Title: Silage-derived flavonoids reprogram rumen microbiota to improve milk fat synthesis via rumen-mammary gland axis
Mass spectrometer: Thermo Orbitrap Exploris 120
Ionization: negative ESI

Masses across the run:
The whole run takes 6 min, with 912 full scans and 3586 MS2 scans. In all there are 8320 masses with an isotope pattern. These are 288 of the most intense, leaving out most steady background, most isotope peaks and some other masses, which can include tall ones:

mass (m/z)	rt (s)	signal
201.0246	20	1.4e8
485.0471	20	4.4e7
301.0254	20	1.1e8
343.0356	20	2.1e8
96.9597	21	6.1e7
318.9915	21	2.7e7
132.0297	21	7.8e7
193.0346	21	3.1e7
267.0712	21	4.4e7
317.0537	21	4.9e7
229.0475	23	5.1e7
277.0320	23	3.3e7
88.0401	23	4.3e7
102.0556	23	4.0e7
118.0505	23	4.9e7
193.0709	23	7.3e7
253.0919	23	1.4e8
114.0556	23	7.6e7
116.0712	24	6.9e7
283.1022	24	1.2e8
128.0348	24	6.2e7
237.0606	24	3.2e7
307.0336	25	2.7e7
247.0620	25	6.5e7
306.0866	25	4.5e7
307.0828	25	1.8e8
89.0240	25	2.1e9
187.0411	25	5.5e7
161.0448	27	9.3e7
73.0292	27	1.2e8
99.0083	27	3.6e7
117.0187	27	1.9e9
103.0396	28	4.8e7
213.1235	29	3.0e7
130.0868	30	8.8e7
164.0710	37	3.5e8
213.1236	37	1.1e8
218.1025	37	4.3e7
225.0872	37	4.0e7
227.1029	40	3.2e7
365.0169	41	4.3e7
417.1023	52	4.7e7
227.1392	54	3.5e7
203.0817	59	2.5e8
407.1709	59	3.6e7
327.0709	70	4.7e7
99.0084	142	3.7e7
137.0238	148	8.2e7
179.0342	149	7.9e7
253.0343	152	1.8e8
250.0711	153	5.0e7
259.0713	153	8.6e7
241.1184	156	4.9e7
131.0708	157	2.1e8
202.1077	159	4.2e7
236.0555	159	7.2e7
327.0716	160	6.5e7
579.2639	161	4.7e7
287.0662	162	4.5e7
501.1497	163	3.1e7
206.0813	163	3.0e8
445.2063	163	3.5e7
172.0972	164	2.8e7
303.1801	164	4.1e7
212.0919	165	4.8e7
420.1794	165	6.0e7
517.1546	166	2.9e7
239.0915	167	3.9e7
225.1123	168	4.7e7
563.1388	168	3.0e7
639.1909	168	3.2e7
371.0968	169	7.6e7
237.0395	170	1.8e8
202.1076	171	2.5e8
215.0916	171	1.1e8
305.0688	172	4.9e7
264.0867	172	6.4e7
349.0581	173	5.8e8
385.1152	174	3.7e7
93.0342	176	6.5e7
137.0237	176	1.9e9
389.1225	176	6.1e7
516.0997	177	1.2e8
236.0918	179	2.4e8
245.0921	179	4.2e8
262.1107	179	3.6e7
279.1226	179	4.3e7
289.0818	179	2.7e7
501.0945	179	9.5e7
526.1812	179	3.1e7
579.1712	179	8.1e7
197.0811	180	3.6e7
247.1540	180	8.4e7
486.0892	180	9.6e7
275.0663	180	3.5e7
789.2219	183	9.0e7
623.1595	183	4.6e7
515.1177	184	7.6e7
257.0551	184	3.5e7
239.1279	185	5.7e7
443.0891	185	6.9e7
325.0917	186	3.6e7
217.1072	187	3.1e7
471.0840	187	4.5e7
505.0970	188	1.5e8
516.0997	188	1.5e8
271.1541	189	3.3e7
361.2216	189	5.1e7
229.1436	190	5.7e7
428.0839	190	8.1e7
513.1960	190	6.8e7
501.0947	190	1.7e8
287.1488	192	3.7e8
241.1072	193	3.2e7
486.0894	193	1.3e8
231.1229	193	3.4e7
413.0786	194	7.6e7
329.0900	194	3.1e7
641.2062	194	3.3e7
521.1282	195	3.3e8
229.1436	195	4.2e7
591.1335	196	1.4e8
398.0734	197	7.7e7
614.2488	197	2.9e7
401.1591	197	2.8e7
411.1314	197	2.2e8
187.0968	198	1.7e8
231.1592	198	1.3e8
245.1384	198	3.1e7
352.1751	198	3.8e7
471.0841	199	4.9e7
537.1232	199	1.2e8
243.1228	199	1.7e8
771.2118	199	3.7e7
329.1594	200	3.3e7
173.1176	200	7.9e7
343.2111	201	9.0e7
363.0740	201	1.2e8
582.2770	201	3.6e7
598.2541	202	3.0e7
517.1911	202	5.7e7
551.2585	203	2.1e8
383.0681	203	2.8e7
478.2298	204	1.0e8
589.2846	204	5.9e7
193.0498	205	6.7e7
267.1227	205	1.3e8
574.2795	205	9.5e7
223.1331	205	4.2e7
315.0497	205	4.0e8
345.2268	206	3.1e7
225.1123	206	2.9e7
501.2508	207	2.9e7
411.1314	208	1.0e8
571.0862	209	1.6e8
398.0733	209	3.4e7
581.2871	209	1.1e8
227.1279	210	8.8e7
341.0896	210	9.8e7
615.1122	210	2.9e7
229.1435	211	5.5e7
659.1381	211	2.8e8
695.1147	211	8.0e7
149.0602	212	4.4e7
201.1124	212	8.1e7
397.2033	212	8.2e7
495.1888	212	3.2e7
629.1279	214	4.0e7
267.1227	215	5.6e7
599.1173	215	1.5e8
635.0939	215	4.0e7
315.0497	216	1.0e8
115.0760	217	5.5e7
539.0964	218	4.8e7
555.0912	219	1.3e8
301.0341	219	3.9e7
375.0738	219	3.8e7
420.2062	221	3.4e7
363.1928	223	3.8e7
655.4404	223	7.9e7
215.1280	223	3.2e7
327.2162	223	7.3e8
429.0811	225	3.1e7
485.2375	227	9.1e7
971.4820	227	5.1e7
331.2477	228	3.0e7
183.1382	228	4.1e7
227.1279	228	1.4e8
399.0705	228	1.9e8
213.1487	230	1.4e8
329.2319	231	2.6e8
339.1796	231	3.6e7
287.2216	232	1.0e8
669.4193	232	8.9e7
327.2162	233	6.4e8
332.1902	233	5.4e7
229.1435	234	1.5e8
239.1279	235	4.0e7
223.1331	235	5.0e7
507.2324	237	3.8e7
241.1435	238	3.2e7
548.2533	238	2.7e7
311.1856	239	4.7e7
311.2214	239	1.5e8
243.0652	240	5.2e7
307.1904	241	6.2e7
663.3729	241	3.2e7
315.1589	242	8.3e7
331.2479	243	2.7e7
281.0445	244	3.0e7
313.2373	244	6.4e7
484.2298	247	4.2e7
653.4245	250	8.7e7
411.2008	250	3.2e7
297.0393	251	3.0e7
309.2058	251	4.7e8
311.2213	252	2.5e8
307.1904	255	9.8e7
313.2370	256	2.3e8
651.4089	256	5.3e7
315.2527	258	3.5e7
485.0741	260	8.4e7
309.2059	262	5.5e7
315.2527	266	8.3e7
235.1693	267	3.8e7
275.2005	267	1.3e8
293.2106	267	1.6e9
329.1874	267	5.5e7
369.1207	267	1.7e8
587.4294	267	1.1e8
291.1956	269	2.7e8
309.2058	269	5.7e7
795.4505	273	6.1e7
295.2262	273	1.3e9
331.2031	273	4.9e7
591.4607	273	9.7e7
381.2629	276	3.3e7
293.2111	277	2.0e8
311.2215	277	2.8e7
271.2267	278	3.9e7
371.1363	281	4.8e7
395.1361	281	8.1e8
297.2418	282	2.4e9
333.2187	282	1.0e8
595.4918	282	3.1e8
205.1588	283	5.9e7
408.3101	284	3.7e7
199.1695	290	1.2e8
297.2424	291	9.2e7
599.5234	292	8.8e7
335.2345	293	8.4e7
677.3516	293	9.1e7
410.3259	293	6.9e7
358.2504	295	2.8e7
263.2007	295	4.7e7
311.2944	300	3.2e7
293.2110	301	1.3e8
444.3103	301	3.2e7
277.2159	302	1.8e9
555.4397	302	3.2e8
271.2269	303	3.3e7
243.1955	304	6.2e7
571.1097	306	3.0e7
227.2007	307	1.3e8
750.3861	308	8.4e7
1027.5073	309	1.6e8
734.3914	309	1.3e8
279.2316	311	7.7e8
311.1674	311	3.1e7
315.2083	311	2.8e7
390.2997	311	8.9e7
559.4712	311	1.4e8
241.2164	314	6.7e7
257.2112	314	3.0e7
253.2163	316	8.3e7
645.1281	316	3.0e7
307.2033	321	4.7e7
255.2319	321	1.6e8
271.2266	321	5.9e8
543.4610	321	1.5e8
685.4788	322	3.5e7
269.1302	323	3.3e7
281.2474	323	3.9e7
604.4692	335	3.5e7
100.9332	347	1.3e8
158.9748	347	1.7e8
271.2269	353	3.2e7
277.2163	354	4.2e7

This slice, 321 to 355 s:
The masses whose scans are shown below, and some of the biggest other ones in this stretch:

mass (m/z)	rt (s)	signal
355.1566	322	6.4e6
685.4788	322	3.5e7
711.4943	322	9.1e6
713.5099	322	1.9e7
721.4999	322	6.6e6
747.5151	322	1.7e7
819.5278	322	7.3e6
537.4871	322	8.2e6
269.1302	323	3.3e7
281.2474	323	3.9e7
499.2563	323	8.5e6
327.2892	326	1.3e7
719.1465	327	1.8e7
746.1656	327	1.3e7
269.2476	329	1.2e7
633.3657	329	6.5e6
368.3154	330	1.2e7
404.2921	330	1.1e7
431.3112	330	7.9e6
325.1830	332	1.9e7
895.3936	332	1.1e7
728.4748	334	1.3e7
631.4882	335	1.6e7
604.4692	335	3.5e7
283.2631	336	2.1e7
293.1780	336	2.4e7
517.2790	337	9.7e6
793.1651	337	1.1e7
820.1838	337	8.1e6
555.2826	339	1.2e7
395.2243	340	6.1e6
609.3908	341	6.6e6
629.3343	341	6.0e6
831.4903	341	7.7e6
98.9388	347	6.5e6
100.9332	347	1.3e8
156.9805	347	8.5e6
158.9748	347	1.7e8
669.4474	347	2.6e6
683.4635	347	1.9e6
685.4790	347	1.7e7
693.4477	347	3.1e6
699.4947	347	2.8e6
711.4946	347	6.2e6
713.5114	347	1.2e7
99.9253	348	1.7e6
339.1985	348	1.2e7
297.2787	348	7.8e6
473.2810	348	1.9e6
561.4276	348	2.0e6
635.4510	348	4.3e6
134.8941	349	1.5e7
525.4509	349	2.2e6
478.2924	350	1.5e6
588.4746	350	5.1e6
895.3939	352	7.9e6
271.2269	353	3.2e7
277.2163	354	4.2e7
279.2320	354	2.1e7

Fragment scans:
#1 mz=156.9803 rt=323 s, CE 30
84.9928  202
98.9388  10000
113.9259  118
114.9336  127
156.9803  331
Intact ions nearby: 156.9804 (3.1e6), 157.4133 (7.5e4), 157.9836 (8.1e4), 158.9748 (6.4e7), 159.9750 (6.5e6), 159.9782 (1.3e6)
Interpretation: Likely inorganic or metal-containing ion. Confidence 0.80.

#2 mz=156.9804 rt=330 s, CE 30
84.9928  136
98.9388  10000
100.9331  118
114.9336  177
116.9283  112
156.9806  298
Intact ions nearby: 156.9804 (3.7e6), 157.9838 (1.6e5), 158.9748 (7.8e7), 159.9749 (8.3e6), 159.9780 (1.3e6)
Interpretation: Likely inorganic or metal-containing ion. Confidence 0.80.

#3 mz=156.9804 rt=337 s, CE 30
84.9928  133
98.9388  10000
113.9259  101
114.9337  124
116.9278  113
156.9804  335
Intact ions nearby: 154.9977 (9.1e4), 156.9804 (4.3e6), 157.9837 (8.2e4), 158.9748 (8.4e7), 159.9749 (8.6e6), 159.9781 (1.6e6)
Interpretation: Likely inorganic or metal-containing ion. Confidence 0.80.

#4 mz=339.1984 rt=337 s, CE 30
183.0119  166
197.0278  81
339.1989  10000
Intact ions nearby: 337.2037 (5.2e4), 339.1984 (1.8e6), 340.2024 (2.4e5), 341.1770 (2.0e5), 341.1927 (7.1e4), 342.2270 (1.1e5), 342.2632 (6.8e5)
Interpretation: Likely formula C19H32O3S ([M-H]-, ion C19H31O3S-). A better scan would help confirm this. Confidence 0.88.
Annotated peaks:
- 183.0119 C8H7O3S-
- 197.0278 C9H9O3S-
- 339.1989 precursor

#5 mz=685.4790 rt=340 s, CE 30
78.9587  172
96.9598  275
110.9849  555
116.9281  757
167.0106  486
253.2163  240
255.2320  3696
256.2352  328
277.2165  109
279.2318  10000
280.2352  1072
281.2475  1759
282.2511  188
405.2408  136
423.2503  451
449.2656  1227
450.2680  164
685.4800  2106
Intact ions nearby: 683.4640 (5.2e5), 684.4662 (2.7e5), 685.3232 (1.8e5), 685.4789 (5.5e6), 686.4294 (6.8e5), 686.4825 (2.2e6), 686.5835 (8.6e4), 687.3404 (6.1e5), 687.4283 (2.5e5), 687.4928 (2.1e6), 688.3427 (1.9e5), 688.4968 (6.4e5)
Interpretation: Likely formula C38H71O8P ([M-H]-, ion C38H70O8P-). Confidence 1.00. Class: Glycerophospholipids.
Annotated peaks:
- 110.9849 CH4O4P-
- 167.0106 C4H8O5P-
- 255.2320 C16H31O2-
- 279.2318 C18H31O2-
- 281.2475 C18H33O2-
- 423.2503 C20H40O7P-
- 449.2656 C22H42O7P-
- 685.4800 precursor
Ranked candidates for C38H71O8P [M-H]-:
- CCCCCC=CCC=CCCCCCCCC(=O)OCC(COP(=O)(O)OC)OC(=O)CCCCCCCCCCCCCCC (in silico) (13%)
- CCCCCCC=CCCCCCCCC(=O)OCC(COP(=O)(O)OC)OC(=O)CCCCCCCC=CCCCCCCCC (11%)
- CCCCCCCC=CCCCCCCCC(=O)OCC(COP(=O)(O)OC)OC(=O)CCCCCCCC=CCCCCCCC (4%)
- other (72%)

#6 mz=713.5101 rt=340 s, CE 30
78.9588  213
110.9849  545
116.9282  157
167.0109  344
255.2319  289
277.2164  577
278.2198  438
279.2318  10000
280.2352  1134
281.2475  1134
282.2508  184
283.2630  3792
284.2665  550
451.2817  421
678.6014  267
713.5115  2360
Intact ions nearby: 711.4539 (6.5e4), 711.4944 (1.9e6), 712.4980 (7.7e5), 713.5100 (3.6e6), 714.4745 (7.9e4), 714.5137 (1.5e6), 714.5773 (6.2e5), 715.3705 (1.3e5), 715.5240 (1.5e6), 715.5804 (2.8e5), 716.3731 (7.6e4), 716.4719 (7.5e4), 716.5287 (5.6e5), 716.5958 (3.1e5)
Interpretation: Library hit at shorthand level: *OCC(COP(=O)(O)OC)O* with * = 2 chains, 36:2 in total | C40H75O8P | [M-H]-.
Annotated peaks:
- 110.9849 CH4O4P-
- 167.0109 C4H8O5P-
- 279.2318 C18H31O2-
- 281.2475 C18H33O2-
- 283.2630 C18H35O2-
- 713.5115 precursor

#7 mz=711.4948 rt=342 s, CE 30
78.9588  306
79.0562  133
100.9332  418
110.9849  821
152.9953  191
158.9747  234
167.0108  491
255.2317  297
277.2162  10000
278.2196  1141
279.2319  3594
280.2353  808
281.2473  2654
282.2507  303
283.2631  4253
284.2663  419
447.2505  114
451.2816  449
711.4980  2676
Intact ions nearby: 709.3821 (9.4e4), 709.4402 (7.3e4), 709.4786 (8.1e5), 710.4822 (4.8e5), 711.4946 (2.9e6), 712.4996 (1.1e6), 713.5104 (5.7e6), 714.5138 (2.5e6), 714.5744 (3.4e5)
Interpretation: Likely formula C40H73O8P ([M-H]-, ion C40H72O8P-). Confidence 1.00. Class: Glycerophospholipids.
Annotated peaks:
- 110.9849 CH4O4P-
- 167.0108 C4H8O5P-
- 277.2162 C18H29O2-
- 279.2319 C18H31O2-
- 281.2473 C18H33O2-
- 283.2631 C18H35O2-
- 451.2816 C22H44O7P-
- 711.4980 precursor

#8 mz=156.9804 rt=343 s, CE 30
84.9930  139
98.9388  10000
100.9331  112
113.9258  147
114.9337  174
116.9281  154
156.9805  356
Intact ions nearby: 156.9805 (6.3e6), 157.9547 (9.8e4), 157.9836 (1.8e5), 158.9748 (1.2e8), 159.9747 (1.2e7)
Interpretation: Likely inorganic or metal-containing ion. Confidence 0.80.

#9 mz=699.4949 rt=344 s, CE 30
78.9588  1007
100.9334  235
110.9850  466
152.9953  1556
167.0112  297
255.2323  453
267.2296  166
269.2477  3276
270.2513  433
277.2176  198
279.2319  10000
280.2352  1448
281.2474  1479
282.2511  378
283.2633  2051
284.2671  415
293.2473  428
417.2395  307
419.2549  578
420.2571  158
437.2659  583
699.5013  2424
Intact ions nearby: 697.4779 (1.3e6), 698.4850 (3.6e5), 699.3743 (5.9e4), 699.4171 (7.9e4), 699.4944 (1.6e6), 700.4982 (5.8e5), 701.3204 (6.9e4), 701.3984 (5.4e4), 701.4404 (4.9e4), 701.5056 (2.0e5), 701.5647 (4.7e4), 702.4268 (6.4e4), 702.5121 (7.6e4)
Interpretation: [M-H]- of PA 36:2, C39H73O8P (rule-based lipid annotation).
Annotated peaks:
- 78.9588 O3P-
- 110.9850 CH4O4P-
- 152.9953 C3H6O5P-
- 255.2323 C16H31O2-
- 269.2477 C17H33O2-
- 279.2319 C18H31O2-
- 281.2474 C18H33O2-
- 283.2633 C18H35O2-
- 293.2473 C19H33O2-
- 419.2549 C21H40O6P-
- 437.2659 C21H42O7P-
- 699.5013 precursor

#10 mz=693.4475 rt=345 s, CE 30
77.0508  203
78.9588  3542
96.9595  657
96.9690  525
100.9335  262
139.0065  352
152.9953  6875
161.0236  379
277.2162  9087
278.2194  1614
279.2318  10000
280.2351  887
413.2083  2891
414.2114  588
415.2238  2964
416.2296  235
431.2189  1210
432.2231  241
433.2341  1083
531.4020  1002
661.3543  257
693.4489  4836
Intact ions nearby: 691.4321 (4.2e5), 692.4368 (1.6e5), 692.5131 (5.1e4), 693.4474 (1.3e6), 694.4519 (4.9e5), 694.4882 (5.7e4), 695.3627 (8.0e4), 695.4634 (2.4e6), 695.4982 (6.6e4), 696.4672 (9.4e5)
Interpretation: Lipid: PA 18:2_18:3 (C39H67O8P, [M-H]-).
Annotated peaks:
- 78.9588 O3P-
- 96.9690 H2O4P-
- 152.9953 C3H6O5P-
- 277.2162 C18H29O2-
- 279.2318 C18H31O2-
- 413.2083 C21H34O6P-
- 415.2238 C21H36O6P-
- 431.2189 C21H36O7P-
- 433.2341 C21H38O7P-
- 531.4020 C33H55O5-
- 693.4489 precursor

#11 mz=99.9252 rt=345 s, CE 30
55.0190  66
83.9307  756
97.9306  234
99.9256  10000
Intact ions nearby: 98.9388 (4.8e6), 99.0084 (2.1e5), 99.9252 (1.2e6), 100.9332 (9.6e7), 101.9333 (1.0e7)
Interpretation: Likely inorganic or metal-containing ion. Confidence 0.80.

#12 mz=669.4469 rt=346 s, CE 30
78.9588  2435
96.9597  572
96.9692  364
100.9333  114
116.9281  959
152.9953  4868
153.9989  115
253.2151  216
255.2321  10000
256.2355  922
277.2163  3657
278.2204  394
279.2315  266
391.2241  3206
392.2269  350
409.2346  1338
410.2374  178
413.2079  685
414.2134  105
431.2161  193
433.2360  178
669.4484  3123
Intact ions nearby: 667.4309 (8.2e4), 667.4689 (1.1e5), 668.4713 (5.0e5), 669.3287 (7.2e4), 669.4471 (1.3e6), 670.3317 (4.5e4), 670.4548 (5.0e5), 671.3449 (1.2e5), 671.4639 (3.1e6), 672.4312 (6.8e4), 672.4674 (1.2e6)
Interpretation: PA 16:0_18:3, C37H67O8P, [M-H]-; phosphatidic acid by its class-specific fragments.
Annotated peaks:
- 78.9588 O3P-
- 152.9953 C3H6O5P-
- 255.2321 C16H31O2-
- 277.2163 C18H29O2-
- 391.2241 C19H36O6P-
- 409.2346 C19H38O7P-
- 413.2079 C21H34O6P-
- 669.4484 precursor

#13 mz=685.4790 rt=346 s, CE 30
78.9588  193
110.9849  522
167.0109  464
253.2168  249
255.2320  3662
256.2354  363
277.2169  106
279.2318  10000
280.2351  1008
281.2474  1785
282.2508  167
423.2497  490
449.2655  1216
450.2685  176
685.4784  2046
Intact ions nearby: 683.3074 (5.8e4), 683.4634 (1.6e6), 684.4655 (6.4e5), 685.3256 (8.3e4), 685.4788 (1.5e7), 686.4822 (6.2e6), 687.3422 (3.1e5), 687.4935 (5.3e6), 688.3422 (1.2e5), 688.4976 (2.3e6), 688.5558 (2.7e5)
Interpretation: Likely formula C38H71O8P ([M-H]-, ion C38H70O8P-). Confidence 1.00. Class: Glycerophospholipids.
Annotated peaks:
- 110.9849 CH4O4P-
- 167.0109 C4H8O5P-
- 255.2320 C16H31O2-
- 279.2318 C18H31O2-
- 281.2474 C18H33O2-
- 423.2497 C20H40O7P-
- 449.2655 C22H42O7P-
- 685.4784 precursor
Ranked candidates for C38H71O8P [M-H]-:
- CCCCCC=CCC=CCCCCCCCC(=O)OCC(COP(=O)(O)OC)OC(=O)CCCCCCCCCCCCCCC (in silico) (13%)
- CCCCCCC=CCCCCCCCC(=O)OCC(COP(=O)(O)OC)OC(=O)CCCCCCCC=CCCCCCCCC (11%)
- CCCCCCCC=CCCCCCCCC(=O)OCC(COP(=O)(O)OC)OC(=O)CCCCCCCC=CCCCCCCC (4%)
- other (72%)

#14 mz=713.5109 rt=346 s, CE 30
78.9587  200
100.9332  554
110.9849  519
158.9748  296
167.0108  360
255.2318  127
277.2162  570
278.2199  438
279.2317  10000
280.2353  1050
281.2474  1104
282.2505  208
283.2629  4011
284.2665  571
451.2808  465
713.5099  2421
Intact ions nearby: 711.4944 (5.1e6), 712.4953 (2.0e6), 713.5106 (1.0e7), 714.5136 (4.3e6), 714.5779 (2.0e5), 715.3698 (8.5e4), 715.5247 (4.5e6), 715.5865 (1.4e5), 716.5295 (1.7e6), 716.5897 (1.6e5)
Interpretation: [M-H]- of *OCC(COP(=O)(O)OC)O* with * = 2 chains, 36:2 in total, C40H75O8P; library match, given at the level the spectrum supports.
Annotated peaks:
- 110.9849 CH4O4P-
- 167.0108 C4H8O5P-
- 279.2317 C18H31O2-
- 281.2474 C18H33O2-
- 283.2629 C18H35O2-
- 713.5099 precursor

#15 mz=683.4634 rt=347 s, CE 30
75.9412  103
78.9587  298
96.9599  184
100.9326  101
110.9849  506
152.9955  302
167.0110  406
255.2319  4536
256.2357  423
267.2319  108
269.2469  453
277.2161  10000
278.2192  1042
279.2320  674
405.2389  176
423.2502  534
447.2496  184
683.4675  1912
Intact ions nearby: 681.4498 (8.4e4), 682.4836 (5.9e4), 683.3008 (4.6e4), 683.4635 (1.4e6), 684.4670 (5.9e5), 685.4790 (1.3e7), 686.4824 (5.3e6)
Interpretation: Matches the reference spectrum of *OCC(COP(=O)(O)OC)O* with * = 2 chains, 34:3 in total: C38H69O8P, ion [M-H]-.
Annotated peaks:
- 110.9849 CH4O4P-
- 167.0110 C4H8O5P-
- 255.2319 C16H31O2-
- 277.2161 C18H29O2-
- 683.4675 precursor

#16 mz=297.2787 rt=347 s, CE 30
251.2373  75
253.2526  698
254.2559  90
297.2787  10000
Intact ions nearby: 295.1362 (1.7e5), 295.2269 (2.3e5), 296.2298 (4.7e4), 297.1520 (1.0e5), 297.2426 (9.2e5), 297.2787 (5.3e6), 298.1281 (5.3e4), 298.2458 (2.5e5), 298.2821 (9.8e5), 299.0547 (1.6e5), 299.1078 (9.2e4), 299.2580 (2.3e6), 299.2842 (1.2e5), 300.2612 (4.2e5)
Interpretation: Likely formula C19H38O2 ([M-H]-, ion C19H37O2-). Confidence 0.79. Class: Fatty Acyls.
Annotated peaks:
- 251.2373 C17H31O- (C2H6O lost)
- 253.2526 C17H33O- (C2H4O lost)
- 297.2787 precursor

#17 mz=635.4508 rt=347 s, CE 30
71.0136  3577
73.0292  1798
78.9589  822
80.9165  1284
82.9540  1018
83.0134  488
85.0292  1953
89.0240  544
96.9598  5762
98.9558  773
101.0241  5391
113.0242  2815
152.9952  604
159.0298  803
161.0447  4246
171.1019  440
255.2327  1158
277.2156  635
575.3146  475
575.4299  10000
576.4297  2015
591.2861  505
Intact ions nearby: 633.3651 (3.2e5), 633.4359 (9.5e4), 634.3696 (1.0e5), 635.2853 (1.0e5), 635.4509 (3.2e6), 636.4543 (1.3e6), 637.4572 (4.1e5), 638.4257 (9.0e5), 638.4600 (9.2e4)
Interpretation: Ion formula probably C37H63O8-. Confidence 0.72.
Annotated peaks:
- 71.0136 C3H3O2-
- 73.0292 C3H5O2-
- 83.0134 C4H3O2-
- 85.0292 C4H5O2-
- 89.0240 C3H5O3-
- 101.0241 C4H5O3-
- 113.0242 C5H5O3-
- 159.0298 C6H7O5-
- 161.0447 C6H9O5-
- 171.1019 C9H15O3-
- 255.2327 C16H31O2-
- 277.2156 C18H29O2-
- 575.4299 C35H59O6- (C2H4O2 lost)

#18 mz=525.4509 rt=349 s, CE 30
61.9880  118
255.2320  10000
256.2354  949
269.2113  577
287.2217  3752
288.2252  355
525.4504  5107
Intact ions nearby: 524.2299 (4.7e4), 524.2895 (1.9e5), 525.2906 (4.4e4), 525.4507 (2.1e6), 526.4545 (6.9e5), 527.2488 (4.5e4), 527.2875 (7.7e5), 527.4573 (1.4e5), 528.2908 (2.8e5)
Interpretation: Likely formula C32H62O5 ([M-H]-, ion C32H61O5-). Confidence 0.96.
Annotated peaks:
- 255.2320 C16H31O2-
- 269.2113 C16H29O3-
- 287.2217 C16H31O4-
- 525.4504 precursor

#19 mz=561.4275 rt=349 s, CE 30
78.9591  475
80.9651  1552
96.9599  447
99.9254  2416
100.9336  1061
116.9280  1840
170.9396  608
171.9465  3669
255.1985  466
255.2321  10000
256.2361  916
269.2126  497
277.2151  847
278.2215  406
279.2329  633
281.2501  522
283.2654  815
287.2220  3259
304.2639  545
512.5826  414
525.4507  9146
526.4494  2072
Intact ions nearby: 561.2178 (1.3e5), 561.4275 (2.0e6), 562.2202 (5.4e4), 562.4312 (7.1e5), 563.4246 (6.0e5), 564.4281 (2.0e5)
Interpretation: Comes out with scan 18, and the two masses fit one molecule, C32H62O5, as [M-H]- there and [M+Cl]- here. That would make the ion C32H62ClO5-.
Annotated peaks:
- 78.9591 CClO2-
- 255.2321 C16H31O2-
- 279.2329 C18H31O2-
- 287.2220 C16H31O4-
- 525.4507 C32H61O5- (HCl lost)

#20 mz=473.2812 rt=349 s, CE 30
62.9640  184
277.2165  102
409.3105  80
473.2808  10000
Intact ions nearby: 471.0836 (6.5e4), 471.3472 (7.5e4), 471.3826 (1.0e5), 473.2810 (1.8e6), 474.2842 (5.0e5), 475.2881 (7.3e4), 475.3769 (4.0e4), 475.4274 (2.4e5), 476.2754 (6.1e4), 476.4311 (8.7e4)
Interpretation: Ion formula C28H42O4P-; adduct and structure open. A better scan would help confirm this. Confidence 0.97.

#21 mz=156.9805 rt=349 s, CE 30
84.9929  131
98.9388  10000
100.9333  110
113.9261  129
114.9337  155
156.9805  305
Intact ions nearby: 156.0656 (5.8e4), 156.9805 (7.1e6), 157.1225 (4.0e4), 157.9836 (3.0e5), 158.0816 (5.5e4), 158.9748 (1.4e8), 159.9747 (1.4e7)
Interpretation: Likely inorganic or metal-containing ion. Confidence 0.80.

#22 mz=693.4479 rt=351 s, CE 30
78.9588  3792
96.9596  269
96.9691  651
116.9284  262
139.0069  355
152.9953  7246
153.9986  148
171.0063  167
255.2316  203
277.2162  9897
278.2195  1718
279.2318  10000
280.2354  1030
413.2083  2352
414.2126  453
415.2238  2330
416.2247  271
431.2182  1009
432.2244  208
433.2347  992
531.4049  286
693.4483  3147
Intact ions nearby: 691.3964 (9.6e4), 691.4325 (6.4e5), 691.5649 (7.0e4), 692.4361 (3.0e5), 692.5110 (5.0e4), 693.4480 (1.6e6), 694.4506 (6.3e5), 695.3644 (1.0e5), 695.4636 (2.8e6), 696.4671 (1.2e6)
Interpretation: [M-H]- of PA 18:2_18:3, C39H67O8P (rule-based lipid annotation).
Annotated peaks:
- 78.9588 O3P-
- 96.9691 H2O4P-
- 152.9953 C3H6O5P-
- 277.2162 C18H29O2-
- 279.2318 C18H31O2-
- 413.2083 C21H34O6P-
- 415.2238 C21H36O6P-
- 431.2182 C21H36O7P-
- 433.2347 C21H38O7P-
- 693.4483 precursor

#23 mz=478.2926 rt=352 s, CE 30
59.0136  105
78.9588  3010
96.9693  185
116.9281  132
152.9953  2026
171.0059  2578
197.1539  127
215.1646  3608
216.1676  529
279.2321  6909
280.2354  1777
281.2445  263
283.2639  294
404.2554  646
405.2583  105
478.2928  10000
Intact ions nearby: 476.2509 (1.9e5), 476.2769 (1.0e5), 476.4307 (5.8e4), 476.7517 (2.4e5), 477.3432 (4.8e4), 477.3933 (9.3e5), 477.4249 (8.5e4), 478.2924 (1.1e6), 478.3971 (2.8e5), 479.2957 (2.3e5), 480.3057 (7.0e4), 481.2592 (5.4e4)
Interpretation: Likely formula C23H46NO7P ([M-H]-, ion C23H45NO7P-). Confidence 0.94. Class: Glycerophospholipids.
Annotated peaks:
- 78.9588 O3P-
- 152.9953 C3H6O5P-
- 171.0059 C3H8O6P-
- 215.1646 C12H23O3-
- 279.2321 C18H31O2-
- 283.2639 C18H35O2-
- 404.2554 C20H39NO5P- (C3H6O2 lost)
- 478.2928 precursor
Ranked candidates for C23H46NO7P [M-H]-:
- GP-NAE 18:1, CCCCCCCCC=CCCCCCCCC(=O)NCCOP(=O)(O)OCC(O)CO (42%)
- CCCCCCCCC=CCCCCCCCC(=O)C(CN)OP(=O)(O)OCC(O)CO (7%)
- other (51%)

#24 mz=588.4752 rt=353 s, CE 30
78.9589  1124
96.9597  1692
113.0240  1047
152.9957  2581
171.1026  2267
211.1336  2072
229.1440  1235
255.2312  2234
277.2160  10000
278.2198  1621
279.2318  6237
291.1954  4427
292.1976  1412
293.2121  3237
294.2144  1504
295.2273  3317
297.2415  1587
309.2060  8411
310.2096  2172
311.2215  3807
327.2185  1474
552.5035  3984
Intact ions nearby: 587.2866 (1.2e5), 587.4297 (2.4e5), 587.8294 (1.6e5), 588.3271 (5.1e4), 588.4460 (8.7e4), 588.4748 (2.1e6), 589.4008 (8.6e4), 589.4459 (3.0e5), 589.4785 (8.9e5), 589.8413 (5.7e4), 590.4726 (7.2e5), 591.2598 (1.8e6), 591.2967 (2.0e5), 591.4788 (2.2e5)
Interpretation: Low-mass fragments fit 113.0240 C5H5O3-.

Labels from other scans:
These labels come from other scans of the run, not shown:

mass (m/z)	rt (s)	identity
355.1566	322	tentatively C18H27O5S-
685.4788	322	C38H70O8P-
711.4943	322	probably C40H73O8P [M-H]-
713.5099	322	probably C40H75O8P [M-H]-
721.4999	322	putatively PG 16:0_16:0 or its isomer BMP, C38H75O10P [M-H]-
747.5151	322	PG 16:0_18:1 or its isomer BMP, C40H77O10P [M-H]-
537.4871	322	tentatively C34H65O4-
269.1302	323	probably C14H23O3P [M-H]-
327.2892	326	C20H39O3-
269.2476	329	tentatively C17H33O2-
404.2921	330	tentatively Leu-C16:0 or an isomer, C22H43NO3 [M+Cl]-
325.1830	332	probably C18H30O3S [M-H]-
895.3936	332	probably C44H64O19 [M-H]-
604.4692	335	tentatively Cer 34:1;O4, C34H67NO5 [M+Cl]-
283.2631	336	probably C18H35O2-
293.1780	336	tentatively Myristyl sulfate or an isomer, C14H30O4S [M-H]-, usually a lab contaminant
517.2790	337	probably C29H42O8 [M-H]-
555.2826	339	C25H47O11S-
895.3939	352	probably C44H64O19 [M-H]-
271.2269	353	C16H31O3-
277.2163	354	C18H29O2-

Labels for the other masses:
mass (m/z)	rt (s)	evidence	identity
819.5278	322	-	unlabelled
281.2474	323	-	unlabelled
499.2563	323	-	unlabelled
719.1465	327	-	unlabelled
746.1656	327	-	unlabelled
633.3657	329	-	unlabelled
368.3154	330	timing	probably [M-H]- of the molecule that gives 404.2921 (tentatively Leu-C16:0 or an isomer)
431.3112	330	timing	probably [M+NO3]- of the molecule that gives 404.2921 (tentatively Leu-C16:0 or an isomer)
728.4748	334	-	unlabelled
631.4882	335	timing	probably [M+NO3]- of the molecule that gives 604.4692 (tentatively Cer 34:1;O4)
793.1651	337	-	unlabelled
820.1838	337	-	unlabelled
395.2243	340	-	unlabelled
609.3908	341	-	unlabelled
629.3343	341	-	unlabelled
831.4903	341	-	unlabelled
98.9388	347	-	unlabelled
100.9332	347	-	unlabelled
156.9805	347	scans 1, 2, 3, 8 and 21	probably an inorganic or metal-containing ion
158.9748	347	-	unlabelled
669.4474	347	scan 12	PA 16:0_18:3, C37H67O8P [M-H]-
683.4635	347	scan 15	probably C38H69O8P [M-H]-
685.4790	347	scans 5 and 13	probably C38H71O8P [M-H]-
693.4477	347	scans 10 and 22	PA 18:2_18:3, C39H67O8P [M-H]-
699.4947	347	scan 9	PA 36:2, C39H73O8P [M-H]-
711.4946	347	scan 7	probably C40H73O8P [M-H]-
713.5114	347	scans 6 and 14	probably C40H75O8P [M-H]-
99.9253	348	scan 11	probably an inorganic or metal-containing ion
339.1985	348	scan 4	probably C19H32O3S [M-H]-
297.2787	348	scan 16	probably C19H38O2 [M-H]-
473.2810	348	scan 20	probably C28H42O4P-
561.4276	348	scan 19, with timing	probably [M+Cl]- of the molecule that gives 525.4509 (C32H62O5)
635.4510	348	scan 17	tentatively C37H63O8-
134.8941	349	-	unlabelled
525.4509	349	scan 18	probably C32H62O5 [M-H]-
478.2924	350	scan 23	probably C23H46NO7P [M-H]-
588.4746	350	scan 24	unlabelled
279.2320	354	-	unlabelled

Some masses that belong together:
- At 330 s, 3 masses probably come from one molecule, tentatively Leu-C16:0 or an isomer (C22H43NO3): 404.2921 [M+Cl]-, 368.3154 [M-H]- and 431.3112 [M+NO3]-.
- At 335 s, 2 masses probably come from one molecule, tentatively Cer 34:1;O4 (C34H67NO5): 604.4692 [M+Cl]- and 631.4882 [M+NO3]-.
- At 349 s, 2 masses probably come from one molecule, C32H62O5: 525.4509 [M-H]- and 561.4276 [M+Cl]-.